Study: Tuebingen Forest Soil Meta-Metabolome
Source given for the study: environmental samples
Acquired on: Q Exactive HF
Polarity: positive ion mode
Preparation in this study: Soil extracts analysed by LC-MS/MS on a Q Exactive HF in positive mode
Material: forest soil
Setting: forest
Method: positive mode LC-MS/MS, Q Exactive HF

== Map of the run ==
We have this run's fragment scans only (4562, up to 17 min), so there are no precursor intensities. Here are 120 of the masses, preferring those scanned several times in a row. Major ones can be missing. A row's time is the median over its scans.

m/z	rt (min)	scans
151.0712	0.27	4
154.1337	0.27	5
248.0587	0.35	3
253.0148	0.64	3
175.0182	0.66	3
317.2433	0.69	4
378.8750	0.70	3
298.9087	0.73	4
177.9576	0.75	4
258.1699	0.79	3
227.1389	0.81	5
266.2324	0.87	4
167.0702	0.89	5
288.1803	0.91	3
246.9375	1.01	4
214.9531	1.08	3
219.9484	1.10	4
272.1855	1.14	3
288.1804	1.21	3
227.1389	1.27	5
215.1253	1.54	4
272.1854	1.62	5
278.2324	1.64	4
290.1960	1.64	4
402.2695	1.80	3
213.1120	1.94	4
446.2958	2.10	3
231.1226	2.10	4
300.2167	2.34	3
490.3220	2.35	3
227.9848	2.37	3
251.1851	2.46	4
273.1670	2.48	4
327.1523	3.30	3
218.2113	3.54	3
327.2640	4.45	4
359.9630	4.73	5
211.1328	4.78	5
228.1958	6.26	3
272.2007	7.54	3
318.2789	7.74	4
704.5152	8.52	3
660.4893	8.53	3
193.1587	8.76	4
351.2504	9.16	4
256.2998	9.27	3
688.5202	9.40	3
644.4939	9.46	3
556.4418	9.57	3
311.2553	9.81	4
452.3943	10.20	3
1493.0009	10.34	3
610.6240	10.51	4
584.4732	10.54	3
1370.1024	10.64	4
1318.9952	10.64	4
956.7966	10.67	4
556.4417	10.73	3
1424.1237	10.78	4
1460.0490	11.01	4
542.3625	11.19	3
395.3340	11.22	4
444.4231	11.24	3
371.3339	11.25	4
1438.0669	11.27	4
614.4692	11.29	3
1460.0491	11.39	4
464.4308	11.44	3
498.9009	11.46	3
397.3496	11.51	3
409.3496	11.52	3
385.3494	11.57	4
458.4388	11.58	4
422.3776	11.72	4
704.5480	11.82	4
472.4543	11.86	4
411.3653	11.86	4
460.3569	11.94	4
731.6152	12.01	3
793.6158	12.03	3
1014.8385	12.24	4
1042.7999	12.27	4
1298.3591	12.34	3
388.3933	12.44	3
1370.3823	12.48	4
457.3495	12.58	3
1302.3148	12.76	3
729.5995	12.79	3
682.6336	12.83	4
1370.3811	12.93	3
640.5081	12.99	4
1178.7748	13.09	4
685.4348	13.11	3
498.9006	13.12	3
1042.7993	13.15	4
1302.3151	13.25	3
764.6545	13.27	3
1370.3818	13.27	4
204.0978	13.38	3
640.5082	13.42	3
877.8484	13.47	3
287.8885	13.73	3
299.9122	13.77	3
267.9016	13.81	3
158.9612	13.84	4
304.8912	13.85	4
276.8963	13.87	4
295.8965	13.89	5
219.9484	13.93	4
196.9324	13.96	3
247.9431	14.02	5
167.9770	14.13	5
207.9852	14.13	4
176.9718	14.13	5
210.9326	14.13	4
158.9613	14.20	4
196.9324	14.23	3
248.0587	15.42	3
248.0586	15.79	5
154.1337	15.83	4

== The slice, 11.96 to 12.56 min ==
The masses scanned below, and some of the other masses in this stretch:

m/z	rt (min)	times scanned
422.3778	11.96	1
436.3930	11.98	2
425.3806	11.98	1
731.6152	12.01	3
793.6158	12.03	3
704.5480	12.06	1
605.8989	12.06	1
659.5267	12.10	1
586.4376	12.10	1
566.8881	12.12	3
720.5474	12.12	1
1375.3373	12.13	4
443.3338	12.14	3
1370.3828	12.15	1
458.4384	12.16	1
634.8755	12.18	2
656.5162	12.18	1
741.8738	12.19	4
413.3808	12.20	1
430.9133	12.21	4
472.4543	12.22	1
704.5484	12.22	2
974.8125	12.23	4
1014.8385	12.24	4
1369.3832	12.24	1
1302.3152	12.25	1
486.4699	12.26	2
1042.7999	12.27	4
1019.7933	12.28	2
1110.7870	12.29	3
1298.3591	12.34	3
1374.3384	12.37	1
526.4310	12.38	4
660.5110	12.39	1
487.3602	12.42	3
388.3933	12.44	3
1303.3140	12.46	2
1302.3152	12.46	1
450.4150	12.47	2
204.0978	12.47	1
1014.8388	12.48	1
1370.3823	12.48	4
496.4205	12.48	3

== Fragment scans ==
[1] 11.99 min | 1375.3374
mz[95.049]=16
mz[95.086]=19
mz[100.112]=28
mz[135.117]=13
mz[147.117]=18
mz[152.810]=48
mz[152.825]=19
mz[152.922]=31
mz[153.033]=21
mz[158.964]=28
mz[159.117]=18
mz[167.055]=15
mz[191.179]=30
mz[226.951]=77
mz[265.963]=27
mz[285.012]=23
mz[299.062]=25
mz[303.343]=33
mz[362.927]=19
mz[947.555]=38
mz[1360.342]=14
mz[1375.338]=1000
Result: Low-mass fragments fit 147.117 C11H15+, 135.117 C10H15+, 100.112 C6H14N+, 95.086 C7H11+, 95.049 C6H7O+. Formula: undetermined. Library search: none.

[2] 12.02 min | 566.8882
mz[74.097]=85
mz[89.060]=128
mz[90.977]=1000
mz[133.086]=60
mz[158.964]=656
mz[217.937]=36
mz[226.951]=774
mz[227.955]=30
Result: Likely salt cluster ion.

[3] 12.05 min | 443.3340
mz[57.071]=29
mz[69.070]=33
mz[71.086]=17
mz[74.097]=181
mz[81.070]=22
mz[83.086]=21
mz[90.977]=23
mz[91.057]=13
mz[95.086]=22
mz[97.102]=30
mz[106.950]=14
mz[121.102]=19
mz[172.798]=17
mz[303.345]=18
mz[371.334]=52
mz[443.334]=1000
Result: Ion formula C23H48NaO6+; adduct and structure open. This ion alone may not settle the call.

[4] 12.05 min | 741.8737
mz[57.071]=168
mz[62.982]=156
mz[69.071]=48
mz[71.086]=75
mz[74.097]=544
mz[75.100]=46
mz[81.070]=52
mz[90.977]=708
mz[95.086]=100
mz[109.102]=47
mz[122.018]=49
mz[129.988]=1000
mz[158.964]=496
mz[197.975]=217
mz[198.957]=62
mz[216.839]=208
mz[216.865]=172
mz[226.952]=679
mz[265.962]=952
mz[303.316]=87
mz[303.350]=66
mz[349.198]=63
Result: Low-mass fragments fit 95.086 C7H11+, 81.070 C6H9+, 74.097 C4H12N+, 71.086 C5H11+, 57.071 C4H9+. Formula: undetermined. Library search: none.

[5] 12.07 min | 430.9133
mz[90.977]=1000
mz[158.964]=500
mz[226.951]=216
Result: Likely salt cluster ion.

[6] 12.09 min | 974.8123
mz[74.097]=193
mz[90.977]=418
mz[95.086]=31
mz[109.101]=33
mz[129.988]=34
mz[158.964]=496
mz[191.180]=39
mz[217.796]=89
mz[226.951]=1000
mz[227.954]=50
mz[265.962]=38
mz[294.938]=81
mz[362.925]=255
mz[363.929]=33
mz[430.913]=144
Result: Likely salt cluster ion.

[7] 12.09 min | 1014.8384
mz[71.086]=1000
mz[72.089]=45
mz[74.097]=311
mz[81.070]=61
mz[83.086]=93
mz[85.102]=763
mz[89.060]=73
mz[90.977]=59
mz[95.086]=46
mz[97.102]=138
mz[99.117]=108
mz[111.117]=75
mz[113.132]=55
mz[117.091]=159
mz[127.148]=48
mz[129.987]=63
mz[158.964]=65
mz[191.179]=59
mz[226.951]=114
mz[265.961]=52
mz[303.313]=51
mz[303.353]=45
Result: Tentative composition C55H116NO14+. This spectrum alone may not be enough to confirm it.
Peak formulas, by exact mass: 71.086: C5H11+ | 81.070: C6H9+ | 83.086: C6H11+ | 85.102: C6H13+ | 95.086: C7H11+ | 97.102: C7H13+ | 99.117: C7H15+ | 111.117: C8H15+ | 113.132: C8H17+ | 117.091: C6H13O2+ | 127.148: C9H19+ | 191.179: C14H23+

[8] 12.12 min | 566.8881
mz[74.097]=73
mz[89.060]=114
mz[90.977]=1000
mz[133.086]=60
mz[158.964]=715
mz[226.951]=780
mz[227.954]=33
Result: Likely salt cluster ion.

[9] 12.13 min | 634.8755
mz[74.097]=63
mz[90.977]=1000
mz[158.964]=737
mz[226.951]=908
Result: Likely salt cluster ion.

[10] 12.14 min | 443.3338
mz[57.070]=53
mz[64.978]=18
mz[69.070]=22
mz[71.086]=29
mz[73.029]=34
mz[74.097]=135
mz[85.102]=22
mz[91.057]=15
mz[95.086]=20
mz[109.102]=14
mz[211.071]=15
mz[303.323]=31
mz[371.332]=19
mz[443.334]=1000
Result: Ion formula C23H48NaO6+; adduct and structure open. This ion alone may not settle the call.

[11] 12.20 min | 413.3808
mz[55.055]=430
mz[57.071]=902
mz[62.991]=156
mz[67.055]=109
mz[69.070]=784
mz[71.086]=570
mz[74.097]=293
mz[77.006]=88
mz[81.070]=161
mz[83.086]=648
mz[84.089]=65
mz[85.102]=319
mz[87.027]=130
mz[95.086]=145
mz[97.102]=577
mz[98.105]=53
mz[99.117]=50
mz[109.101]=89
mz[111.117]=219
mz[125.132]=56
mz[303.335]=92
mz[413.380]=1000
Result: Low-mass fragments fit 125.132 C9H17+, 111.117 C8H15+, 109.101 C8H13+, 99.117 C7H15+, 97.102 C7H13+, 95.086 C7H11+, 85.102 C6H13+, 83.086 C6H11+, 81.070 C6H9+, 74.097 C4H12N+, 71.086 C5H11+, 69.070 C5H9+, 67.055 C5H7+, 57.071 C4H9+. Formula: undetermined. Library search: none.

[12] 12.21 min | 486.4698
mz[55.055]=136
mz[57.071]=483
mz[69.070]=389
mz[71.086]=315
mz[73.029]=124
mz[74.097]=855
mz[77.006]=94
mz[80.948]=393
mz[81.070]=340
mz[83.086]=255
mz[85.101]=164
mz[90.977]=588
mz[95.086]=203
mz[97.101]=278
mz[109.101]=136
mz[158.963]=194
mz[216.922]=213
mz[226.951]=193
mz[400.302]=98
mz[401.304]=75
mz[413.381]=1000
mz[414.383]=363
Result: Low-mass fragments fit 109.101 C8H13+, 97.101 C7H13+, 95.086 C7H11+, 85.101 C6H13+, 83.086 C6H11+, 81.070 C6H9+, 74.097 C4H12N+, 73.029 C3H5O2+, 71.086 C5H11+, 69.070 C5H9+, 55.055 C4H7+. Formula: undetermined. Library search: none.

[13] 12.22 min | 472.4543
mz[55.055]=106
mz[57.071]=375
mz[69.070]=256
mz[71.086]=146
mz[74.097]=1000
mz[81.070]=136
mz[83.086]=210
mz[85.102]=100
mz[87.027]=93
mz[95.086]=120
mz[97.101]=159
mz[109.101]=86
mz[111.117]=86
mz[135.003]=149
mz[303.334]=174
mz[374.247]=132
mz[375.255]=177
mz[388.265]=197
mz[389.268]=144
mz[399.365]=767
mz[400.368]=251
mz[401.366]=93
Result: Low-mass fragments fit 111.117 C8H15+, 109.101 C8H13+, 97.101 C7H13+, 95.086 C7H11+, 85.102 C6H13+, 83.086 C6H11+, 81.070 C6H9+, 74.097 C4H12N+, 71.086 C5H11+, 69.070 C5H9+, 57.071 C4H9+. Formula: undetermined. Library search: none.

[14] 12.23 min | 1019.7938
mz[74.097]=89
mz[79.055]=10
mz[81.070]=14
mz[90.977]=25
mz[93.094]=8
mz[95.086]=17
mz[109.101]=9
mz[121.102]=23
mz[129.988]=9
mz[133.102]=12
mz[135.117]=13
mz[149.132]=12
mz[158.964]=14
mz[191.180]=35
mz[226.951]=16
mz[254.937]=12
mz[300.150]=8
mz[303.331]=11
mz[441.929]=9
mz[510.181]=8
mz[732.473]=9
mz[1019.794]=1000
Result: Low-mass fragments fit 133.102 C10H13+, 121.102 C9H13+, 109.101 C8H13+, 95.086 C7H11+, 81.070 C6H9+, 74.097 C4H12N+. Formula: undetermined. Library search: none.

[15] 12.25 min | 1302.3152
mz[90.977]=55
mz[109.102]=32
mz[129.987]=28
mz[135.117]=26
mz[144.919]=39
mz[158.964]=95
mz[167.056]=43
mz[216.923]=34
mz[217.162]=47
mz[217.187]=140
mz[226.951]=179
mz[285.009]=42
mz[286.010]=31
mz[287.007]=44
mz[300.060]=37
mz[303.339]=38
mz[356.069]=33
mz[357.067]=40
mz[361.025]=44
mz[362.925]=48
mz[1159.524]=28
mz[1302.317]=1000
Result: Low-mass fragments fit 135.117 C10H15+, 109.102 C8H13+. Formula: undetermined. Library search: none.

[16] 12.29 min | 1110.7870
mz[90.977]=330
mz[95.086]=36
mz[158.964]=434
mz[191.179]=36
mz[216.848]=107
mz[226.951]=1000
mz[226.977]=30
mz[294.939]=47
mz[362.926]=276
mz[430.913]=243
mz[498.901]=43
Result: Likely salt cluster ion.

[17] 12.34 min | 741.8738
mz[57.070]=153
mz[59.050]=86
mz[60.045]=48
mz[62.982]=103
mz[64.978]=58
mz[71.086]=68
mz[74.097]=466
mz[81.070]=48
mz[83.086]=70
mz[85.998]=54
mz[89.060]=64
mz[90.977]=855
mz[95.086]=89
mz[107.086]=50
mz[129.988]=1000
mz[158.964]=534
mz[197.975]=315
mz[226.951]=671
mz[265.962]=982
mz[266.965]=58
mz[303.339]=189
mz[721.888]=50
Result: Low-mass fragments fit 95.086 C7H11+, 89.060 C4H9O2+, 83.086 C6H11+, 74.097 C4H12N+, 59.050 C3H7O+, 57.070 C4H9+. Formula: undetermined. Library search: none.

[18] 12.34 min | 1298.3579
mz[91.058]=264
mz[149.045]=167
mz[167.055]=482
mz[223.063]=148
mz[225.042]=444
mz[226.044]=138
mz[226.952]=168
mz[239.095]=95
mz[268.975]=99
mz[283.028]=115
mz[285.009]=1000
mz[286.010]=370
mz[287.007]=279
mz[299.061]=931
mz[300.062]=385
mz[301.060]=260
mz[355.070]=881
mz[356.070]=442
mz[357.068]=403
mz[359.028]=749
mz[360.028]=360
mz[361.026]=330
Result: Likely siloxane background ion.

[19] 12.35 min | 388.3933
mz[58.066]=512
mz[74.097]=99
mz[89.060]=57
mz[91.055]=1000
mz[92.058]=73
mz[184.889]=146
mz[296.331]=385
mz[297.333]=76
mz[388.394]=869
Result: [M]+ of C27H50N: N-Benzyldimethylstearyl ammonium, CCCCCCCCCCCCCCCCCC[N+](C)(C)Cc1ccccc1, or an isomer much like it. Likely class: Benzene and substituted derivatives.
Peak formulas, by exact mass: 58.066: C3H8N+ | 74.097: C4H12N+ | 91.055: C7H7+ | 388.394: C27H50N+ (precursor)

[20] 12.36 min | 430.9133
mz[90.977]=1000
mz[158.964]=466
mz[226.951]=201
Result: Likely salt cluster ion.

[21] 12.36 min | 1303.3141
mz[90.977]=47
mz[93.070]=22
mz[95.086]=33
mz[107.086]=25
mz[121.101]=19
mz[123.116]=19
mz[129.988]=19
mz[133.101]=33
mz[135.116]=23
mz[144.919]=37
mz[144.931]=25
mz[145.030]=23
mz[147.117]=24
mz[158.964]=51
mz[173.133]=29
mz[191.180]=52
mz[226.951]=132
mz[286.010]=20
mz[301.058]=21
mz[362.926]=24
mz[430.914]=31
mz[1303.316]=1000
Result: Low-mass fragments fit 173.133 C13H17+, 147.117 C11H15+, 133.101 C10H13+, 121.101 C9H13+, 107.086 C8H11+, 95.086 C7H11+, 93.070 C7H9+. Formula: undetermined. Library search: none.

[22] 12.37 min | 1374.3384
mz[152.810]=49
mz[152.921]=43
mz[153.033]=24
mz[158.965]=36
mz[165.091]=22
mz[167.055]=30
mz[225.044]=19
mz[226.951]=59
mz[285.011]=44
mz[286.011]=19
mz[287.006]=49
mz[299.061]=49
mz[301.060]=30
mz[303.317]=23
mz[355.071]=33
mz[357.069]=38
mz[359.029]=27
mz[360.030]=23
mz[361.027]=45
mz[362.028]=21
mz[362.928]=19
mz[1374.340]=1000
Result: Formula: undetermined. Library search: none.

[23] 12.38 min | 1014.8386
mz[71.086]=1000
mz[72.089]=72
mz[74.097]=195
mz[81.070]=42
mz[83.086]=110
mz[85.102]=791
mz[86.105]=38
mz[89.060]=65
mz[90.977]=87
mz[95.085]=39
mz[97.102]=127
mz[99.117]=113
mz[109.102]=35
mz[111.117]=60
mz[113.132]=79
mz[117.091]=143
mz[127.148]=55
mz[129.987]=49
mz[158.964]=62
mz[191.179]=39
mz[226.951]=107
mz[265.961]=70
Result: Tentative composition C55H116NO14+. This spectrum alone may not be enough to confirm it.
Peak formulas, by exact mass: 71.086: C5H11+ | 81.070: C6H9+ | 83.086: C6H11+ | 85.102: C6H13+ | 97.102: C7H13+ | 99.117: C7H15+ | 111.117: C8H15+ | 113.132: C8H17+ | 117.091: C6H13O2+ | 127.148: C9H19+
Ranked candidates for C55H112O14 [M+NH4]+: CCCCCCCCCCCCCCCCOCC(C)OCC(C)OCC(C)OCC(C)OCC(C)OCC(C)OCC(C)OCC(C)OCC(C)OCC(C)OCC(C)OCC(C)OCC(C)O (in silico) 0.10 | none of these 0.90

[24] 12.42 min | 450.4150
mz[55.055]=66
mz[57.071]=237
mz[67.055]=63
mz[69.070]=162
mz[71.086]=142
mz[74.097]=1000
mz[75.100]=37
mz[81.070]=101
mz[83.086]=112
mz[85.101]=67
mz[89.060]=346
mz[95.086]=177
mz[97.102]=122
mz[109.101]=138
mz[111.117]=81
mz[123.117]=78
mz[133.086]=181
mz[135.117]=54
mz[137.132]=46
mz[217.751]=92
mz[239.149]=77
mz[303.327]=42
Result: Low-mass fragments fit 133.086 C6H13O3+, 123.117 C9H15+, 111.117 C8H15+, 109.101 C8H13+, 97.102 C7H13+, 95.086 C7H11+, 89.060 C4H9O2+, 85.101 C6H13+, 83.086 C6H11+, 81.070 C6H9+, 74.097 C4H12N+, 71.086 C5H11+, 69.070 C5H9+, 67.055 C5H7+, 55.055 C4H7+. Commonly read as 133.086 (polyethylene glycol unit), 89.060 (polyethylene glycol unit), though other structures fit. Formula: undetermined. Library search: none.

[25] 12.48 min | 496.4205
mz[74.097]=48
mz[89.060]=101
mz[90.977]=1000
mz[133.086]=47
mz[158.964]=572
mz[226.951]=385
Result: Tentative composition C26H58NO7+. Some main peaks are unassigned, so the spectrum may be mixed.

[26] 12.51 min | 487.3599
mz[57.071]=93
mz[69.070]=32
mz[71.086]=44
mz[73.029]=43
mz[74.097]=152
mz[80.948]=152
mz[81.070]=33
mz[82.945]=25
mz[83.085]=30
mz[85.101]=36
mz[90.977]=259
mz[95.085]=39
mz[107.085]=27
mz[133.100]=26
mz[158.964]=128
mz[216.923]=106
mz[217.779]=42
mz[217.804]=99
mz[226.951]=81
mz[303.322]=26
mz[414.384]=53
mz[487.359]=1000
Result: Low-mass fragments fit 95.085 C7H11+, 85.101 C6H13+, 83.085 C6H11+, 81.070 C6H9+, 74.097 C4H12N+, 73.029 C3H5O2+, 71.086 C5H11+, 69.070 C5H9+. Formula: undetermined. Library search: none.

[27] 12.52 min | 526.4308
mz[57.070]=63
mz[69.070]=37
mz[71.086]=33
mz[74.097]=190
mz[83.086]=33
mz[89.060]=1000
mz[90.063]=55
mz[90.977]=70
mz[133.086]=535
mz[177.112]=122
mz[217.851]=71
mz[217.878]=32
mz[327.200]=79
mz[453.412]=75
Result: Tentative composition C27H60NO8+. Likely class: Organooxygen compounds.
Peak formulas, by exact mass: 57.070: C4H9+
Ranked candidates for C27H56O8 [M+NH4]+: CCCCCCCCCCCCCOCCOCCOCCOCCOCCOCCOCCO 0.24 | CC(C)CCCCCCCCCCOCCOCCOCCOCCOCCOCCOCCO 0.03 | CCCCCCCCCCCC(C)OCCOCCOCCOCCOCCOCCOCCO (in silico) 0.03 | none of these 0.70

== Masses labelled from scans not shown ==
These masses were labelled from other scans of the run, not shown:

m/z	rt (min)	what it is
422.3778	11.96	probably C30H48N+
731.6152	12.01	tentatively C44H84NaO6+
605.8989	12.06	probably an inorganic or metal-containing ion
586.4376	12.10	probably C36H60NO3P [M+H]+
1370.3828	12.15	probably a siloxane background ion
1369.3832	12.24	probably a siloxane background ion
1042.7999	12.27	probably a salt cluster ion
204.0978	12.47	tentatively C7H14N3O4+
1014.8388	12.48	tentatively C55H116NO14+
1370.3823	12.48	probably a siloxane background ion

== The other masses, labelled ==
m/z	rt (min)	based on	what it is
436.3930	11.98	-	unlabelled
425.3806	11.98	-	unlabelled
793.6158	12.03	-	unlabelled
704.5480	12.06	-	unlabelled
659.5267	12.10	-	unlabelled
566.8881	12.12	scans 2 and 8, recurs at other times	probably a salt cluster ion (perhaps background, or a peak's tail)
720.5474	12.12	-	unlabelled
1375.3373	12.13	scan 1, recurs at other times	unlabelled (perhaps background, or a peak's tail)
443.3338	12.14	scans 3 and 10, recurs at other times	probably C23H48NaO6+ (perhaps background, or a peak's tail)
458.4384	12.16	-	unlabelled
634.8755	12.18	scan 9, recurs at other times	probably a salt cluster ion (perhaps background, or a peak's tail)
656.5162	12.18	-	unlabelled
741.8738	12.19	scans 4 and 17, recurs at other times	unlabelled (perhaps background, or a peak's tail)
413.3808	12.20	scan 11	unlabelled
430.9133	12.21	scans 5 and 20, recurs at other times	probably a salt cluster ion (perhaps background, or a peak's tail)
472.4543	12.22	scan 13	unlabelled
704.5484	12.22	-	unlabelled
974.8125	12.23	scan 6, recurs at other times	probably a salt cluster ion (perhaps background, or a peak's tail)
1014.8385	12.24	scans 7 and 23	tentatively C55H116NO14+
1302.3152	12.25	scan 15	unlabelled
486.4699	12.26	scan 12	unlabelled
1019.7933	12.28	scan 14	unlabelled
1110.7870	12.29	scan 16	probably a salt cluster ion
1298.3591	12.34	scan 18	probably a siloxane background ion
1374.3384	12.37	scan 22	unlabelled
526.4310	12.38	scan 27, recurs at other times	tentatively C27H60NO8+ (perhaps background, or a peak's tail)
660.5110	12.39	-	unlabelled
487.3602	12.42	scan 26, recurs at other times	unlabelled (perhaps background, or a peak's tail)
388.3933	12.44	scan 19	N-Benzyldimethylstearyl ammonium or an isomer, C27H50N [M]+, usually a lab contaminant
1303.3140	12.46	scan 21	unlabelled
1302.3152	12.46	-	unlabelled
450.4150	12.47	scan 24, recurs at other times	unlabelled (perhaps background, or a peak's tail)
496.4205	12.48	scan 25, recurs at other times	tentatively C26H58NO7+ (the spectrum may be mixed) (perhaps background, or a peak's tail)